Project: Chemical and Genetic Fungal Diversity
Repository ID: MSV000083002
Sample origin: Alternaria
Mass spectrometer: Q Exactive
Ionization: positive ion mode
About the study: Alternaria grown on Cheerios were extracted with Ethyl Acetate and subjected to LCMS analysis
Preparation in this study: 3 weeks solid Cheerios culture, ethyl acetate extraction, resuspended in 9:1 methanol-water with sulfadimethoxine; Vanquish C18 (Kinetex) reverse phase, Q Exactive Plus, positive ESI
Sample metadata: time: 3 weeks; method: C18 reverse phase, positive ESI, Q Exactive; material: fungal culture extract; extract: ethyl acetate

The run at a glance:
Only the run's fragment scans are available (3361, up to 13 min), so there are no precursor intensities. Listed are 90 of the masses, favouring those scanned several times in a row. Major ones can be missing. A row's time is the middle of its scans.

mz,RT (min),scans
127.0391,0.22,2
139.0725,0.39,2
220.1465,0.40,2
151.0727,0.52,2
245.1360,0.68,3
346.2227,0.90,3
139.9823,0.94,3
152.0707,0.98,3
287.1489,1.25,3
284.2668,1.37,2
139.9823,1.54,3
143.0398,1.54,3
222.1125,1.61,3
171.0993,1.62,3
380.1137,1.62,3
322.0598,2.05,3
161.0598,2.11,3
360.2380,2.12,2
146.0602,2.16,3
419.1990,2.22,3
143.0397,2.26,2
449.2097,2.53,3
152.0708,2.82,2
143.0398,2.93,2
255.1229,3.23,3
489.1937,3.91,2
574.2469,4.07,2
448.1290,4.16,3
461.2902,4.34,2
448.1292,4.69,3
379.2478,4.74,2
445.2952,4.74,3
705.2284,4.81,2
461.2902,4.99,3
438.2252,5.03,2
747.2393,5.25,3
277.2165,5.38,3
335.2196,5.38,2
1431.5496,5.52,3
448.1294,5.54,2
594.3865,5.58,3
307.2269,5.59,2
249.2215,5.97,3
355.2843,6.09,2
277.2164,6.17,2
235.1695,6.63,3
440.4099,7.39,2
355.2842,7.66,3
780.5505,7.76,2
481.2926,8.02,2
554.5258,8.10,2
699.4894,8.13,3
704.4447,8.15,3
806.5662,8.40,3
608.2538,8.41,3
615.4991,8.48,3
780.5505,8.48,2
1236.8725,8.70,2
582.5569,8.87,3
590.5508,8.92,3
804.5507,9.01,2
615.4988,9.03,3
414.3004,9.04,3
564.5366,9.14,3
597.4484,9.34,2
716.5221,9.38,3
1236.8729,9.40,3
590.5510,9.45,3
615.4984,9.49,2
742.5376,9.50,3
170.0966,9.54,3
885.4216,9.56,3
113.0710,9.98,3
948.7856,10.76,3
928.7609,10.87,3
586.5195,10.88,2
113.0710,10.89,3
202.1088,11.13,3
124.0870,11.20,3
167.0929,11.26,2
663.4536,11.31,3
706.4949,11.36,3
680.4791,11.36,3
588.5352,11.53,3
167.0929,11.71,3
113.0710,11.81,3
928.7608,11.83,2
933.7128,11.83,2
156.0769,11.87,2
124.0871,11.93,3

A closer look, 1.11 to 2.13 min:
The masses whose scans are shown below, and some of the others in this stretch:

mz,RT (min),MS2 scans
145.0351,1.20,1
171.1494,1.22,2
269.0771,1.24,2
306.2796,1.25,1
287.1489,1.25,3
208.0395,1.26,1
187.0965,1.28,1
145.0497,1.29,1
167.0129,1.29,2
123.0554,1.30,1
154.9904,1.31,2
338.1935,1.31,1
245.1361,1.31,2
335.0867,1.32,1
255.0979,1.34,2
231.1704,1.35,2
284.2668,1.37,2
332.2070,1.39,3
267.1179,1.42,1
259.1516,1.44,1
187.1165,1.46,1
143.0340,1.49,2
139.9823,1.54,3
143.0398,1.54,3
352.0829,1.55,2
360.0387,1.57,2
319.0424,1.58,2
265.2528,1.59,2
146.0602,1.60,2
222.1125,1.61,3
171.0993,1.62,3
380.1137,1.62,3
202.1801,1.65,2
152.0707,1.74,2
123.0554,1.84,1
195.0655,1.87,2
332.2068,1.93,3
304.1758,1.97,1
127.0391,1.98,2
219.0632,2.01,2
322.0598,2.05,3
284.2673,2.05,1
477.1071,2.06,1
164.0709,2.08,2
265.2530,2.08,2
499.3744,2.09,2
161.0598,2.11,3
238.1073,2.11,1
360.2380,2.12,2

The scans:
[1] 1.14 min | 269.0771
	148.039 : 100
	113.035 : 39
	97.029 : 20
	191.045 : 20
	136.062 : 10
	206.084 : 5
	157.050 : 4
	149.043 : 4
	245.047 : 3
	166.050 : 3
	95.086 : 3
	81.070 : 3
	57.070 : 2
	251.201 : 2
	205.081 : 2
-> Composition C11H13N2O6+; not identified further.
Assigned peaks:
  97.029 C5H5O2+
  113.035 C4H5N2O2+
  148.039 C8H6NO2+
  157.050 C7H9O4+
  191.045 C9H7N2O3+ (C2H6O3 lost)
Chance of each structure for C11H12N2O6 [M+H]+:
  0.06 C=C1OC(n2ccc(=O)[nH]c2=O)C(O)C1OC(C)=O
  0.04 CC(=O)OC1C2COc3nc(=O)ccn3C(O2)C1O
  0.90 something else

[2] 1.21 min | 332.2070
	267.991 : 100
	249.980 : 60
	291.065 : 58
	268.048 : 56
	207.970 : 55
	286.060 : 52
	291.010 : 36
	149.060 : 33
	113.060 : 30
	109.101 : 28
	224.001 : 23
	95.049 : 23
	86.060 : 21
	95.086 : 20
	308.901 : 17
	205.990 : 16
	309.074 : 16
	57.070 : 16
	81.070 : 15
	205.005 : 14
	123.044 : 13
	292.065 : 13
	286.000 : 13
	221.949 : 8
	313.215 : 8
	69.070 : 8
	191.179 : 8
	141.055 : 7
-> Ion formula probably C16H30NO6+. A better scan would help confirm this. Much of the strong signal is not assigned to this ion.

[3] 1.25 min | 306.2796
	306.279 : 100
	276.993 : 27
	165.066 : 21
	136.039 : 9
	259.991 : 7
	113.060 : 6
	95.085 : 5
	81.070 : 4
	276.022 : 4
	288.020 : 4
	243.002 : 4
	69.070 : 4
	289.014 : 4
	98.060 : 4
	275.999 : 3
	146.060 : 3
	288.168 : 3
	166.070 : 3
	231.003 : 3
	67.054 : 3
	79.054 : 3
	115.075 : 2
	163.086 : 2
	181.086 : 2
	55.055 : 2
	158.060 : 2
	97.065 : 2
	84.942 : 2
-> Ion formula probably C20H36NO+. This ion alone may not settle the call.

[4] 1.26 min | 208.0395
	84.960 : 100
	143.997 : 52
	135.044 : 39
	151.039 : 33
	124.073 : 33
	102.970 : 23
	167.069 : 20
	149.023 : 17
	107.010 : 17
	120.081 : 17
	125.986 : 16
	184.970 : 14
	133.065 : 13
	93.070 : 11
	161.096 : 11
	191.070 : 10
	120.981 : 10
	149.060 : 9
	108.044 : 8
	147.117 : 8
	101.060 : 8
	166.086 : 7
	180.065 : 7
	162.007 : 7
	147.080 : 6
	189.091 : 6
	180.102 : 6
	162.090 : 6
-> Reads as calcium adduct ion (CaC7H10N3O2+).

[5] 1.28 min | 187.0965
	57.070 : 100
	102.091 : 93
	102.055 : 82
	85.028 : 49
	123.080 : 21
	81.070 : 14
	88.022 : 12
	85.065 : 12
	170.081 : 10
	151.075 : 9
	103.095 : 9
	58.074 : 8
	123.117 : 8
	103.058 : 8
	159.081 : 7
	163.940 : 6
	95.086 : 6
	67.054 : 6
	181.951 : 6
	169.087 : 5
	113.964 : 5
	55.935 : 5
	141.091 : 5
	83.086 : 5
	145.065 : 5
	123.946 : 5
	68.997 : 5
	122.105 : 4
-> Ion formula probably C9H15O4+.
Assigned peaks:
  57.070 C4H9+
  67.054 C5H7+
  68.997 C3HO2+
  81.070 C6H9+
  83.086 C6H11+
  85.028 C4H5O2+
  85.065 C5H9O+
  95.086 C7H11+ (C2H4O4 lost)
  123.080 C8H11O+ (CH2O2 + H2O lost)
  141.091 C8H13O2+ (CH2O2 lost)
  151.075 C9H11O2+ (2 H2O lost)
  169.087 C9H13O3+ (H2O lost)

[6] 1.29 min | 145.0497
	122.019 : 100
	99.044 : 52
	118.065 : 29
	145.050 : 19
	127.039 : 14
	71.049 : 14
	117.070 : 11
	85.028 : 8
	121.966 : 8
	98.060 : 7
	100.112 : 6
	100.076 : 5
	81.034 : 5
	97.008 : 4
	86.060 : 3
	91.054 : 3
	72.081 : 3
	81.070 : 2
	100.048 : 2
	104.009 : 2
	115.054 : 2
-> Composition C6H9O4+; not identified further. Much of the strong signal is not assigned to this ion.

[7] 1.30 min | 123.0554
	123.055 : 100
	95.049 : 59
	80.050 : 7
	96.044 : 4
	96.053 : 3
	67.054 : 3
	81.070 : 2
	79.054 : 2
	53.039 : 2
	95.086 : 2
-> Composition C6H7N2O+; not identified further.

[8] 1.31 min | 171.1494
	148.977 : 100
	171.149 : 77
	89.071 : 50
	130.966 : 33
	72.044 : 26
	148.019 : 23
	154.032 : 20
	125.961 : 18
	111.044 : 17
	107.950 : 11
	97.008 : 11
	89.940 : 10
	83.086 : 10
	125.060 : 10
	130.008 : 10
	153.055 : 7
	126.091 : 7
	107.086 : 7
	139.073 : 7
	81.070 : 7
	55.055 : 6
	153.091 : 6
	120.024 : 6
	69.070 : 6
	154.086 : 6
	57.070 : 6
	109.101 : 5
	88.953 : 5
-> Ion formula probably C9H19N2O+. Much of the strong signal is not assigned to this ion.

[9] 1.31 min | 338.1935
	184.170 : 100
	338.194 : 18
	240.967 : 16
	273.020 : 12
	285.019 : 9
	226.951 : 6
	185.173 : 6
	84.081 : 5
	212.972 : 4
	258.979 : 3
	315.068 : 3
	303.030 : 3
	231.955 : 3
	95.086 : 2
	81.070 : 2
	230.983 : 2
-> C16H29NNaO5+; most likely C16H29NO5 as [M+Na]+. No structure assigned. This ion alone may not settle the call.
Assigned peaks:
  84.081 C5H10N+
  184.170 C11H22NO+
  338.194 C16H29NNaO5+ (precursor)

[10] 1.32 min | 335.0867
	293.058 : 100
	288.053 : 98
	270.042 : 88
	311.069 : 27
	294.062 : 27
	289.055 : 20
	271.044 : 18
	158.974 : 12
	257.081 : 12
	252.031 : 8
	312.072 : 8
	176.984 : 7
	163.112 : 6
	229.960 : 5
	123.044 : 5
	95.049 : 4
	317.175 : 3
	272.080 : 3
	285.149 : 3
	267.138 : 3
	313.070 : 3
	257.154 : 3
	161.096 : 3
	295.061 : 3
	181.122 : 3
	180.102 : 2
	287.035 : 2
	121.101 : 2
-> Reads as calcium adduct ion (CaC11H21NO8+).

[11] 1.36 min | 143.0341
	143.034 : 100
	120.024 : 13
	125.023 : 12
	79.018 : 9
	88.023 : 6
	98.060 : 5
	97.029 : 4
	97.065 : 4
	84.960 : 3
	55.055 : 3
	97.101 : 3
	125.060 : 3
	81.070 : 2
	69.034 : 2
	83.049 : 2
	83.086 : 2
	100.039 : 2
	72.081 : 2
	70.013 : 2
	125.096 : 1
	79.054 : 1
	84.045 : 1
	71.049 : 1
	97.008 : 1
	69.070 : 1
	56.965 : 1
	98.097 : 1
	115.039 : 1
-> C6H7O4+; most likely C6H6O4 as [M+H]+. No structure assigned.

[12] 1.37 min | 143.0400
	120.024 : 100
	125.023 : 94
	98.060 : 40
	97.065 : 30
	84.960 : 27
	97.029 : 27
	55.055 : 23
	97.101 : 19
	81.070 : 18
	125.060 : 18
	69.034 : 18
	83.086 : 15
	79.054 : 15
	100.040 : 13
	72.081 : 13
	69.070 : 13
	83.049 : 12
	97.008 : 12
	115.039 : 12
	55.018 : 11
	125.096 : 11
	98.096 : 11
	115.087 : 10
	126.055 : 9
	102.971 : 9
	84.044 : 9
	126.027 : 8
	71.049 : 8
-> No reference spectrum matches. Formula: undetermined. Fragments with one fitting formula: 98.060 C5H8NO+, 97.065 C6H9O+, 84.044 C4H6NO+, 83.049 C5H7O+, 81.070 C6H9+, 79.054 C6H7+, 71.049 C4H7O+, 69.070 C5H9+, 69.034 C4H5O+.

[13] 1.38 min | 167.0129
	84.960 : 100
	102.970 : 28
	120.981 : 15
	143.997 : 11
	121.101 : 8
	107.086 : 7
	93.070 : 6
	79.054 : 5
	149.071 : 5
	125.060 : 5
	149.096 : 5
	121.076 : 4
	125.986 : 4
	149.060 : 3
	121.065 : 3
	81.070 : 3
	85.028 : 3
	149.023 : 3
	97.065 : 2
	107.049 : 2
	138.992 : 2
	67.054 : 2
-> Reads as inorganic or metal-containing ion.

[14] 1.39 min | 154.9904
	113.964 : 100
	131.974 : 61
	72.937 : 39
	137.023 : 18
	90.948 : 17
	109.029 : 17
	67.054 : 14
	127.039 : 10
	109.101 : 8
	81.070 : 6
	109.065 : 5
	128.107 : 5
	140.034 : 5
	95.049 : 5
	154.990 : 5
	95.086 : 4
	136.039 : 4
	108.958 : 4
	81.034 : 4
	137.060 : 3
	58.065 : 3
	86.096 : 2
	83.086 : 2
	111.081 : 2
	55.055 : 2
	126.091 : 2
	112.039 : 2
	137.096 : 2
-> Reads as iron adduct ion (FeC4H7N2O+).

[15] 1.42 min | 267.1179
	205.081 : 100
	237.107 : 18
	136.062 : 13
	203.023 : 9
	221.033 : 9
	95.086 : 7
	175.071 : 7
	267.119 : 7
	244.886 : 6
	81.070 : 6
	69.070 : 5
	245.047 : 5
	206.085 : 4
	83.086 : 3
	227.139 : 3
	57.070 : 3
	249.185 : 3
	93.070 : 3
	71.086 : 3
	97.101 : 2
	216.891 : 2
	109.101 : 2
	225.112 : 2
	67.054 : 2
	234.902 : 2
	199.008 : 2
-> C8H16N6NaO3+; most likely C8H16N6O3 as [M+Na]+. No structure assigned. A better scan would help confirm this.
Assigned peaks:
  136.062 C5H6N5+
  205.081 C6H10N6NaO+ (C2H6O2 lost)
  237.107 C7H14N6NaO2+ (CH2O lost)
  267.119 C8H16N6NaO3+ (precursor)
Chance of each structure for C8H16N6O3 [M+Na]+:
  0.34 COCN(COC)c1nc(N)nc(NCO)n1
  0.07 COCNc1nc(NCO)nc(NCOC)n1
  0.04 COCNc1nc(N)nc(N(CO)COC)n1
  0.55 something else

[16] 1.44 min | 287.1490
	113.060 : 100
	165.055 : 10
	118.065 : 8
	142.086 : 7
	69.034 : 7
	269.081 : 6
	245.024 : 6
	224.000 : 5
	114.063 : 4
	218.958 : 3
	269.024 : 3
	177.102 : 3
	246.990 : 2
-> [M+H]+ of C14H22O6; best candidate, uncertain: C=C(C)C(=O)OCCOCCOCCOC(=O)C(=C)C. A better scan would help confirm this.
Assigned peaks:
  69.034 C4H5O+
  113.060 C6H9O2+
Chance of each structure for C14H22O6 [M+H]+:
  0.63 C=C(C)C(=O)OCCOCCOCCOC(=O)C(=C)C
  0.37 something else

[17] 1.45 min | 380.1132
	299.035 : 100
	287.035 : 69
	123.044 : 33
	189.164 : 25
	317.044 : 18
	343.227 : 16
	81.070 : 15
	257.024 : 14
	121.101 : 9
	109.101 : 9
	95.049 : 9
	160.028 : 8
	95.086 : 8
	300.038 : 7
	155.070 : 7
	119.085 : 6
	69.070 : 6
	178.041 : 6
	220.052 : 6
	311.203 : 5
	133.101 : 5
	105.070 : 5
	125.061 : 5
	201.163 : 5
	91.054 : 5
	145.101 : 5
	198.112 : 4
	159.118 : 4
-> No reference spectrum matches. Formula: undetermined. Fragments with one fitting formula: 155.070 C8H11O3+, 123.044 C7H7O2+, 119.085 C9H11+, 109.101 C8H13+, 105.070 C8H9+, 95.086 C7H11+, 95.049 C6H7O+, 81.070 C6H9+, 69.070 C5H9+.

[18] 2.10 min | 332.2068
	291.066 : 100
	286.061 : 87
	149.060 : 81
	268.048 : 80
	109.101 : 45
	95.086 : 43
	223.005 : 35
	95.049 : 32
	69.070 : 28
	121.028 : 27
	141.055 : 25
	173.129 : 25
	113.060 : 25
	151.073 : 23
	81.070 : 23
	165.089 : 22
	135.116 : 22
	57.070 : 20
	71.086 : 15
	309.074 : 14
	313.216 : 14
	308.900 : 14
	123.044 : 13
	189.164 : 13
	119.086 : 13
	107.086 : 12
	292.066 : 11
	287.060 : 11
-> Ion formula probably C16H30NO6+. A better scan would help confirm this.
Assigned peaks:
  57.070 C4H9+
  69.070 C5H9+
  71.086 C5H11+
  81.070 C6H9+
  95.049 C6H7O+
  95.086 C7H11+
  107.086 C8H11+
  109.101 C8H13+
  113.060 C6H9O2+
  119.086 C9H11+
  121.028 C7H5O2+
  123.044 C7H7O2+
  135.116 C10H15+
  141.055 C7H9O3+
  149.060 C9H9O2+
  189.164 C14H21+

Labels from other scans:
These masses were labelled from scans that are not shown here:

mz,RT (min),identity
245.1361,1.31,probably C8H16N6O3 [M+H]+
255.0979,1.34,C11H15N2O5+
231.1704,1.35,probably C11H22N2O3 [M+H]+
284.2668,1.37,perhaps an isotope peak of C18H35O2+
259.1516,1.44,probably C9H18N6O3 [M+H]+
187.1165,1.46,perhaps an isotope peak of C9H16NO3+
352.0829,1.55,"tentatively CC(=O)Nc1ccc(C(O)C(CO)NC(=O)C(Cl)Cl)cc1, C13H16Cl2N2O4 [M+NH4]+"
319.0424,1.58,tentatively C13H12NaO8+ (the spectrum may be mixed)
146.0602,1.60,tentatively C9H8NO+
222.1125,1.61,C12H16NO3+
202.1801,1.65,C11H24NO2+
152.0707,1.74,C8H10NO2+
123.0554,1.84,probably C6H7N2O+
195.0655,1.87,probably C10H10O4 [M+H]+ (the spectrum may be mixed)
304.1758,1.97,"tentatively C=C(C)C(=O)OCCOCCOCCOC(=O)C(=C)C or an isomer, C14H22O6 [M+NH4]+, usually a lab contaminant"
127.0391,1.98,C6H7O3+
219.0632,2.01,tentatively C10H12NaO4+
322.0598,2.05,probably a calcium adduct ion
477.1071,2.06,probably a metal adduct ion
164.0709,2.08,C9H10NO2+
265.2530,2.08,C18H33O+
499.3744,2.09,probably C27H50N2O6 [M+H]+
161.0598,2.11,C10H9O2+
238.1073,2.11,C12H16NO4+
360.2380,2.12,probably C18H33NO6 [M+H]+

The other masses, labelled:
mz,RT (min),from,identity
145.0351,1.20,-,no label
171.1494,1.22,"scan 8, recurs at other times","tentatively C9H19N2O+ (the spectrum may be mixed) (perhaps background, or a peak's tail)"
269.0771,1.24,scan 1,C11H13N2O6+
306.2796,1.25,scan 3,tentatively C20H36NO+
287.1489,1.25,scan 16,"tentatively C=C(C)C(=O)OCCOCCOCCOC(=O)C(=C)C, C14H22O6 [M+H]+, usually a lab contaminant"
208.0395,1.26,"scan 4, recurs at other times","probably a calcium adduct ion (perhaps background, or a peak's tail)"
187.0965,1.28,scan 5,tentatively C9H15O4+
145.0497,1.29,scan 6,probably C6H9O4+ (the spectrum may be mixed)
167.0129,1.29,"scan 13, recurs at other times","probably an inorganic or metal-containing ion (perhaps background, or a peak's tail)"
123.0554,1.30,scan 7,probably C6H7N2O+
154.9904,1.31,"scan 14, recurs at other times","probably an iron adduct ion (perhaps background, or a peak's tail)"
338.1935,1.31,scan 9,probably C16H29NO5 [M+Na]+
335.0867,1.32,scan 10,probably a calcium adduct ion
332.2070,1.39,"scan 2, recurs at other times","tentatively C16H30NO6+ (the spectrum may be mixed) (perhaps background, or a peak's tail)"
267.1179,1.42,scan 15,probably C8H16N6O3 [M+Na]+
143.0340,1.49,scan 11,probably C6H6O4 [M+H]+
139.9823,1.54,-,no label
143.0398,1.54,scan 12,no label
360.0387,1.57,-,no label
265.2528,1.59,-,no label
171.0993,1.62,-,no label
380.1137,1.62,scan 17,no label
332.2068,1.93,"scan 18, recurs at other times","tentatively C16H30NO6+ (perhaps background, or a peak's tail)"
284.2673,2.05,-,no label